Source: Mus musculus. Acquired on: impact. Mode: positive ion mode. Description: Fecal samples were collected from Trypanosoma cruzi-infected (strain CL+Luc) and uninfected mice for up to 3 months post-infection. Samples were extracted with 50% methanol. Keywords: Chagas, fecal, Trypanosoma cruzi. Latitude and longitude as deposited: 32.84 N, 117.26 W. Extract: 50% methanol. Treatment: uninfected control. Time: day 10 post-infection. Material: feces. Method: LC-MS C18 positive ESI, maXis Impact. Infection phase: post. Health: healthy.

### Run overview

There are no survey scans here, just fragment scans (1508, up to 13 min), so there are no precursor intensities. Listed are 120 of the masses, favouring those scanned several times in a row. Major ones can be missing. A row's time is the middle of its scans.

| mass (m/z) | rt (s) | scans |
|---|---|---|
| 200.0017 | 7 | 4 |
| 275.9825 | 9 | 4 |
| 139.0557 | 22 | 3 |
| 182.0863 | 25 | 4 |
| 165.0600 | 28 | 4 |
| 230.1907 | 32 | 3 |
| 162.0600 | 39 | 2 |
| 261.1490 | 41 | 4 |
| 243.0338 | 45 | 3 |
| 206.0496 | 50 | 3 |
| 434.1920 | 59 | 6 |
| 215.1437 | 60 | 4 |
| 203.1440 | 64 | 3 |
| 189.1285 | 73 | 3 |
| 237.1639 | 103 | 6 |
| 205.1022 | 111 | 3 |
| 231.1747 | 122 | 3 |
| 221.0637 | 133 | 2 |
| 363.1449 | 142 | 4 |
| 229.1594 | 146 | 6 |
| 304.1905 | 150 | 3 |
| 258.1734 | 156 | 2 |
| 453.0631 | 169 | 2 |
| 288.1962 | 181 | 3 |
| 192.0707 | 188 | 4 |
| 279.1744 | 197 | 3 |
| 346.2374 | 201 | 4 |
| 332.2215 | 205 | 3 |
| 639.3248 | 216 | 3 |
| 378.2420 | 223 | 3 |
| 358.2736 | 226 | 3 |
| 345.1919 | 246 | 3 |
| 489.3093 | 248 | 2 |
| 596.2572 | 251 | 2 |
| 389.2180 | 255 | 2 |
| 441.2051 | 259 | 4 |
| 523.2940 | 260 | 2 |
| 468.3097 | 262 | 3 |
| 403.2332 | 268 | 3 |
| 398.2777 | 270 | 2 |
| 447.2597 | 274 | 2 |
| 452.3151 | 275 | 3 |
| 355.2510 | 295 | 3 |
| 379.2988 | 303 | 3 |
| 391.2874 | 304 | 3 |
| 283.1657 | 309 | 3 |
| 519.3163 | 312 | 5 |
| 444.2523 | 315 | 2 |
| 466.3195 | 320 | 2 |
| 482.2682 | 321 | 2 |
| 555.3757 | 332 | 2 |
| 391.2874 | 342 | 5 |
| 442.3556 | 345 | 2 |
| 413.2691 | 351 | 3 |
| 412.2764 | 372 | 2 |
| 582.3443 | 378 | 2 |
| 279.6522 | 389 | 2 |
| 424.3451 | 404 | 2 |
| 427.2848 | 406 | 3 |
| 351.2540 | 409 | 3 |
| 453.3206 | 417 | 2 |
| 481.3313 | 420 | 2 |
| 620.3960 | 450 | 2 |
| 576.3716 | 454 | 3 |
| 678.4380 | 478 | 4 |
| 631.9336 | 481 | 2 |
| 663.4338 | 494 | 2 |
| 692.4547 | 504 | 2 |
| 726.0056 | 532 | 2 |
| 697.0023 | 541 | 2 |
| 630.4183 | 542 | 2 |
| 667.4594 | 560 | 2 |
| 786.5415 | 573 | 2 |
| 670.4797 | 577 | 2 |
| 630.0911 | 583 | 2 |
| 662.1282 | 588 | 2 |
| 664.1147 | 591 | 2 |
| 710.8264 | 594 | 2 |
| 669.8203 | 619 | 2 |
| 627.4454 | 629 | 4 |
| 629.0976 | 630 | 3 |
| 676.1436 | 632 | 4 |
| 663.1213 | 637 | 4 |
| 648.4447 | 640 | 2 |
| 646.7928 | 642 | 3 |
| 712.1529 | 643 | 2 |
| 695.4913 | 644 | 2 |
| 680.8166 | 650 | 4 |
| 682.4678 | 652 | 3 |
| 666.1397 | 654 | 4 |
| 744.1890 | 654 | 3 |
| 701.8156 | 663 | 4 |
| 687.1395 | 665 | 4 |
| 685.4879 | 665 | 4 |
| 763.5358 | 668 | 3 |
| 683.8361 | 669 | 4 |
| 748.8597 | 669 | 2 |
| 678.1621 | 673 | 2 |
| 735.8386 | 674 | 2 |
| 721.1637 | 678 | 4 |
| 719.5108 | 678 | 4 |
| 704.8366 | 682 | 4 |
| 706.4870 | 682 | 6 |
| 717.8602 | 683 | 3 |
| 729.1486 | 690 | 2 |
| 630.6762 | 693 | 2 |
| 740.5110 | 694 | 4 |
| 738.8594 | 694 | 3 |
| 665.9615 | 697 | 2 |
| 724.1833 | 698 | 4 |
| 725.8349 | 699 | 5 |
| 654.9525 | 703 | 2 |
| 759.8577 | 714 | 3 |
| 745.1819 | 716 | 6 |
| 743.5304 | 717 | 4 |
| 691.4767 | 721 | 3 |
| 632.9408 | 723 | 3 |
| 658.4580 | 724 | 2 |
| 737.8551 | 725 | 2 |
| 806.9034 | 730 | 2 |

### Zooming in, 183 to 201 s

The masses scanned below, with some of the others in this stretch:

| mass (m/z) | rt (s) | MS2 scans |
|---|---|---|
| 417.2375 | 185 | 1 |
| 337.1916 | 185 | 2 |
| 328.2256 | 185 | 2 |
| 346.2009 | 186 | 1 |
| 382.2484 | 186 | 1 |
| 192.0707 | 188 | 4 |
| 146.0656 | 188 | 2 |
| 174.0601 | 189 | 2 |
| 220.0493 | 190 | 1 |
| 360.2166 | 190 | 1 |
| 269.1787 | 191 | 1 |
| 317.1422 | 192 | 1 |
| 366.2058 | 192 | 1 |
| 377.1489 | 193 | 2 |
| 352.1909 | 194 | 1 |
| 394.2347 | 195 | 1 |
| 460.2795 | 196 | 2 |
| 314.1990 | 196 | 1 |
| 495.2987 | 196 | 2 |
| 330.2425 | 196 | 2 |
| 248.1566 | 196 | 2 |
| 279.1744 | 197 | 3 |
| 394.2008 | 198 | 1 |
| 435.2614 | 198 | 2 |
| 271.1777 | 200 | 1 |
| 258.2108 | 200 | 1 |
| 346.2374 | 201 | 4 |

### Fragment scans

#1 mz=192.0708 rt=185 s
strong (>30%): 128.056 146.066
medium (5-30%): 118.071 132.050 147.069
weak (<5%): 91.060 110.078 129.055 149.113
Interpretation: Precursor loses CH2O2 to 146.066, C2H4O2 to 132.050, CH2O2 + H2O to 128.056.

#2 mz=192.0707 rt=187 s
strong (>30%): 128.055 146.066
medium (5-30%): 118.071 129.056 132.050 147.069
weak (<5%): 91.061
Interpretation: Tentatively N-acetyl-dl-methionine, CSCCC(NC(C)=O)C(=O)O (C7H13NO3S, [M+H]+). (p = 0.52). Class: Carboxylic acids and derivatives.
Candidates for C7H13NO3S [M+H]+, with the chance of each:
- N-acetyl-dl-methionine, CSCCC(NC(C)=O)C(=O)O: 0.52
- CC(=O)CNC(CCS)C(=O)O: 0.05
- none of these: 0.43
Assigned peaks:
- 146.066 C6H12NOS+ (loss of CH2O2)
- 132.050 C5H10NOS+ (loss of C2H4O2)

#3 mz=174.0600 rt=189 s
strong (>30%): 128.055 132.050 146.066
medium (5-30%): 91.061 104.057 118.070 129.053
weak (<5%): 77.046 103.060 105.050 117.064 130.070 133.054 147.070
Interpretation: Elutes with scan 2, and together they fit one molecule, C7H13NO3S, as [M+H]+ there and [M+H-H2O]+ here. Going by this scan only: Precursor loses CO to 146.066, C2H2O to 132.050, CH2O2 to 128.055. Candidate ion formulas, none certain: C7H12NO2S+, score 0.82. Top candidate: [M+H]+ of C7H11NO2S. Assuming C7H12NO2S+: assigned product ions: 146.066 C6H12NOS+, 132.050 C5H10NOS+, 128.055 C6H10NS+, 118.070 C5H12NS+.

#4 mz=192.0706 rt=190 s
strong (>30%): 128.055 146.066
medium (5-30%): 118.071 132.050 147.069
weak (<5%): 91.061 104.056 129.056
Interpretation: Tentatively N-acetyl-dl-methionine, CSCCC(NC(C)=O)C(=O)O (C7H13NO3S, [M+H]+). (p = 0.52). Class: Carboxylic acids and derivatives.
Candidates for C7H13NO3S [M+H]+, with the chance of each:
- N-acetyl-dl-methionine, CSCCC(NC(C)=O)C(=O)O: 0.52
- CC(=O)CNC(CCS)C(=O)O: 0.05
- none of these: 0.43
Assigned peaks:
- 146.066 C6H12NOS+ (loss of CH2O2)
- 132.050 C5H10NOS+ (loss of C2H4O2)
- 129.056 C6H9O3+ (loss of CH5NS)

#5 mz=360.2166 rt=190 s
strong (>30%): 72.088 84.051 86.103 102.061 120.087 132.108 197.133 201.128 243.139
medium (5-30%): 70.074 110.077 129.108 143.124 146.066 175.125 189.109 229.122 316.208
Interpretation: Likely formula C16H29N3O6 ([M+H]+, ion C16H30N3O6+).

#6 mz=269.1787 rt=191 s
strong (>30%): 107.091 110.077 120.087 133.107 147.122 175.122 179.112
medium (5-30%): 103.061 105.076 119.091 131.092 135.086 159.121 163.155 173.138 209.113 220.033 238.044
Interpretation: Tentative composition C15H25O4+. This scan alone may not settle the call. Some main peaks are unassigned, so the spectrum may be mixed.

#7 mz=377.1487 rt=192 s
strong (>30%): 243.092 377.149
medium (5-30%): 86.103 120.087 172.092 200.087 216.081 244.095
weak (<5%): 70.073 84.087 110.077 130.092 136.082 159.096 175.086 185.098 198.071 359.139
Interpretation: Tentatively Riboflavin, Cc1cc2nc3c(=O)[nH]c(=O)nc-3n(CC(O)C(O)C(O)CO)c2cc1C (C17H20N4O6, [M+H]+). (p = 0.54). Class: Pteridines and derivatives. This scan alone may not settle the call.
Candidates for C17H20N4O6 [M+H]+, with the chance of each:
- Riboflavin, Cc1cc2nc3c(=O)[nH]c(=O)nc-3n(CC(O)C(O)C(O)CO)c2cc1C: 0.54
- Cc1ccc2c(nc3c(=O)[nH]c(=O)nc-3n2CC(O)C(O)C(O)CO)c1C: 0.08
- Cc1cc2nc3[nH]c(=O)n(CC(O)C(O)C(O)CO)c(=O)c3nc2cc1C: 0.04
- none of these: 0.34
Assigned peaks:
- 377.149 precursor
- 359.139 C17H19N4O5+ (loss of H2O)
- 216.081 C16H10N+

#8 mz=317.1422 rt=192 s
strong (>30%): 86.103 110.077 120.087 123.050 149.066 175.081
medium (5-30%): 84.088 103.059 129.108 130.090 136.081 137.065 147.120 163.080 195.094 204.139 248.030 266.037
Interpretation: Tentative composition C18H21O5+. This scan alone may not settle the call. Some main peaks are unassigned, so the spectrum may be mixed.

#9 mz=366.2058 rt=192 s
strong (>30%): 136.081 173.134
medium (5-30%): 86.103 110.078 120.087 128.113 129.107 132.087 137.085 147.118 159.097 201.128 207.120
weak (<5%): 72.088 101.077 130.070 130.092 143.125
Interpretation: Tentative composition C18H28N3O5+. Some main peaks are unassigned, so the spectrum may be mixed.

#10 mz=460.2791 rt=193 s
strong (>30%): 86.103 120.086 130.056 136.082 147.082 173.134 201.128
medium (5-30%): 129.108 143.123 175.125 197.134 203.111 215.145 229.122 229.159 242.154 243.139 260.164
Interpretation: Tentative composition C20H38N5O7+. (p = 0.64).
Assigned peaks:
- 243.139 C16H19O2+
- 242.154 C16H20NO+
- 229.159 C16H21O+
- 215.145 C15H19O+
- 201.128 C14H17O+
- 197.134 C15H17+
- 173.134 C13H17+
- 147.082 C10H11O+

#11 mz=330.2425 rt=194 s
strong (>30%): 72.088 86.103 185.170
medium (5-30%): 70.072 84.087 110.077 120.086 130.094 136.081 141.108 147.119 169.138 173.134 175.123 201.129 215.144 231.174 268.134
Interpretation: Tentative composition C16H32N3O4+. This scan alone may not settle the call. Some main peaks are unassigned, so the spectrum may be mixed.

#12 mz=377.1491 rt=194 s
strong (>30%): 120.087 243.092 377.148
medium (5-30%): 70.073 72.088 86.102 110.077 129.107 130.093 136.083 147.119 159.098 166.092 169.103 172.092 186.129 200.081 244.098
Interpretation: Tentatively Riboflavin, Cc1cc2nc3c(=O)[nH]c(=O)nc-3n(CC(O)C(O)C(O)CO)c2cc1C (C17H20N4O6, [M+H]+).

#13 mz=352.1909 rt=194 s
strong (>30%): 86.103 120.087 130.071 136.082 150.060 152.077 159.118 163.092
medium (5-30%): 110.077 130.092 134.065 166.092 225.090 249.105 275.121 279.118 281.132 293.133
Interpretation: Ion formula C17H26N3O5+; adduct and structure open. This scan alone may not settle the call. Some main peaks are unassigned, so the spectrum may be mixed.

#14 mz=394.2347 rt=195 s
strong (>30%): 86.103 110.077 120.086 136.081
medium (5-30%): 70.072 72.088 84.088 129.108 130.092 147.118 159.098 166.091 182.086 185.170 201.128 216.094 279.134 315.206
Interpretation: Tentative composition C20H32N3O5+. This scan alone may not settle the call. Some main peaks are unassigned, so the spectrum may be mixed.

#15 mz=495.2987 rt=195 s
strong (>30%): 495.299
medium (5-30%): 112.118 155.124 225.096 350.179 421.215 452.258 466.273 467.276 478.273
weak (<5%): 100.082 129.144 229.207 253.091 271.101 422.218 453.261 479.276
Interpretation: Likely formula C28H38N4O4 ([M+H]+, ion C28H39N4O4+). (p = 0.77). Class: Macrolactams.
Candidates for C28H38N4O4 [M+H]+, with the chance of each:
- O=C1CC2NCCCNCCCCN(CCCN1)C(=O)CCc1ccc(O)c(c1)Oc1ccc2cc1 (in silico): 0.17
- none of these: 0.83
Assigned peaks:
- 495.299 precursor
- 478.273 C28H36N3O4+ (loss of NH3)
- 466.273 C27H36N3O4+ (loss of CH3N)
- 452.258 C26H34N3O4+ (loss of C2H5N)
- 421.215 C25H29N2O4+ (loss of C3H10N2)
- 350.179 C22H24NO3+

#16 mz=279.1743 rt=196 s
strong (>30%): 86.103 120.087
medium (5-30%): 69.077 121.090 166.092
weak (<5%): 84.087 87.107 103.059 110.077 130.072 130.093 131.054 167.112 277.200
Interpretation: Tentative composition C15H23N2O3+. This scan alone may not settle the call. Some main peaks are unassigned, so the spectrum may be mixed.

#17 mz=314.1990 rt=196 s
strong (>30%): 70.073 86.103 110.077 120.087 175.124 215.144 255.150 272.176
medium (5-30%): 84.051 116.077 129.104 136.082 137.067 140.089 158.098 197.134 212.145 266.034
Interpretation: Small ions: 129.104 C6H13N2O+.

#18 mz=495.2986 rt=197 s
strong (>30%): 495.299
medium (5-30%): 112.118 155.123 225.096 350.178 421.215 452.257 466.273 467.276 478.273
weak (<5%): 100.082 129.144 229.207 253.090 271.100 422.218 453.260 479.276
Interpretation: Likely formula C28H38N4O4 ([M+H]+, ion C28H39N4O4+). (p = 0.77).
Candidates for C28H38N4O4 [M+H]+, with the chance of each:
- O=C1CC2NCCCNCCCCN(CCCN1)C(=O)CCc1ccc(O)c(c1)Oc1ccc2cc1 (in silico): 0.17
- none of these: 0.83
Assigned peaks:
- 495.299 precursor
- 478.273 C28H36N3O4+ (loss of NH3)
- 466.273 C27H36N3O4+ (loss of CH3N)
- 452.257 C26H34N3O4+ (loss of C2H5N)
- 421.215 C25H29N2O4+ (loss of C3H10N2)
- 350.178 C22H24NO3+

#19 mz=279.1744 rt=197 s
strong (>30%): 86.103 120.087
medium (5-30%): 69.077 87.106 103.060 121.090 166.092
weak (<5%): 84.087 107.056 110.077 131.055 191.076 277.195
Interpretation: Tentative composition C15H23N2O3+. This scan alone may not settle the call. Some main peaks are unassigned, so the spectrum may be mixed.

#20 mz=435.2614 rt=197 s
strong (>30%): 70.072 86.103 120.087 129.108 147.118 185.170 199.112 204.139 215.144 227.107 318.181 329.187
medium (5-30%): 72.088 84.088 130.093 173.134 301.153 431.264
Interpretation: Tentative composition C22H35N4O5+. This spectrum alone may not be enough to confirm it. (p = 0.61).
Assigned peaks:
- 318.181 C17H24N3O3+
- 301.153 C12H21N4O5+
- 227.107 C15H15O2+
- 215.144 C15H19O+
- 204.139 C13H18NO+
- 199.112 C14H15O+
- 173.134 C13H17+
- 147.118 C11H15+

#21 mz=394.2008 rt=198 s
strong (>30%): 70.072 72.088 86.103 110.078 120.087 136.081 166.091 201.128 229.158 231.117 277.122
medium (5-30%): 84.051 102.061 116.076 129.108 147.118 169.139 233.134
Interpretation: Tentative composition C19H28N3O6+. This scan alone may not settle the call.

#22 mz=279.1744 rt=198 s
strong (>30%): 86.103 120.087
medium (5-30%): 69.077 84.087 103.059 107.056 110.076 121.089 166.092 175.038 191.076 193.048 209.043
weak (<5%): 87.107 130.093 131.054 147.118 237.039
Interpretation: Tentative composition C15H23N2O3+. This scan alone may not settle the call. Some main peaks are unassigned, so the spectrum may be mixed.

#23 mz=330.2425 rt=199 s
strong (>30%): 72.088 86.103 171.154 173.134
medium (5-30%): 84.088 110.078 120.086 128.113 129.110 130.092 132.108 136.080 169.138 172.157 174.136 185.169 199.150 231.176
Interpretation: Tentative composition C16H32N3O4+. This scan alone may not settle the call. Some main peaks are unassigned, so the spectrum may be mixed.

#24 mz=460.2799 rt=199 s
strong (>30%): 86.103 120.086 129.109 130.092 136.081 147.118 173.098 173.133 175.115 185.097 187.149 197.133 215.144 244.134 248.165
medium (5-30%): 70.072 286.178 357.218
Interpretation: Likely formula C20H37N5O7 ([M+H]+, ion C20H38N5O7+). This scan alone may not settle the call. (p = 0.71).
Assigned peaks:
- 286.178 C13H24N3O4+
- 248.165 C15H22NO2+
- 244.134 C15H18NO2+
- 215.144 C15H19O+
- 197.133 C15H17+
- 187.149 C14H19+
- 185.097 C13H13O+
- 173.133 C13H17+
- 173.098 C12H13O+
- 147.118 C11H15+

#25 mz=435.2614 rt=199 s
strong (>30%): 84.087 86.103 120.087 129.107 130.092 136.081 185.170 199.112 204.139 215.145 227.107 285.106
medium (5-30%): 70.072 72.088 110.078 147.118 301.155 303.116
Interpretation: Small ions: 147.118 C11H15+.

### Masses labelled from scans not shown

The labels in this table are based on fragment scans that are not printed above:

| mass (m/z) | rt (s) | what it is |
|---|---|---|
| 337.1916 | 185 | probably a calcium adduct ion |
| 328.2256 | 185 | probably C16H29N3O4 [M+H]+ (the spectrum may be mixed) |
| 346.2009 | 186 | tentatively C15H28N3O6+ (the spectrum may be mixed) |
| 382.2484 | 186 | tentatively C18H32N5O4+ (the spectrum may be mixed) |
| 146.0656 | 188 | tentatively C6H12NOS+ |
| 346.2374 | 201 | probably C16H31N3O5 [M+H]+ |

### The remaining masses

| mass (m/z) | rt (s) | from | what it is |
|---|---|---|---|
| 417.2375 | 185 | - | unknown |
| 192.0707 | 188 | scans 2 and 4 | tentatively N-acetyl-dl-methionine, C7H13NO3S [M+H]+ |
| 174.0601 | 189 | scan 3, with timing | probably [M+H-H2O]+ of the molecule that gives 192.0707 (tentatively N-acetyl-dl-methionine) |
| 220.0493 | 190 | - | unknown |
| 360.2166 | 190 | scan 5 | probably C16H29N3O6 [M+H]+ |
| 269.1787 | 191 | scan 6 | tentatively C15H25O4+ (the spectrum may be mixed) |
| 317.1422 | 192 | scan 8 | tentatively C18H21O5+ (the spectrum may be mixed) |
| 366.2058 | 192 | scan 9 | tentatively C18H28N3O5+ (the spectrum may be mixed) |
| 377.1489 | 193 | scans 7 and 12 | tentatively Riboflavin, C17H20N4O6 [M+H]+ |
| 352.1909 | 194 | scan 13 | probably C17H26N3O5+ (the spectrum may be mixed) |
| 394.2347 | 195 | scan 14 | tentatively C20H32N3O5+ (the spectrum may be mixed) |
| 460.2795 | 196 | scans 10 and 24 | probably C20H37N5O7 [M+H]+ |
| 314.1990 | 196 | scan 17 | unknown |
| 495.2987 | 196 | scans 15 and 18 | probably C28H38N4O4 [M+H]+ |
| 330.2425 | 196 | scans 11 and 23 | tentatively C16H32N3O4+ (the spectrum may be mixed) |
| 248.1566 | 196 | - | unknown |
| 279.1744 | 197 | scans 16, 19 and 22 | tentatively C15H23N2O3+ (the spectrum may be mixed) |
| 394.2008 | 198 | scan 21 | tentatively C19H28N3O6+ |
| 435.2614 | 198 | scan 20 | tentatively C22H35N4O5+ |
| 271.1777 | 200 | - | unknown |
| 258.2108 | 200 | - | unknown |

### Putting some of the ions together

- At 188 s, 2 masses probably come from one molecule, tentatively N-acetyl-dl-methionine (C7H13NO3S): 192.0707 [M+H]+ and 174.0601 [M+H-H2O]+.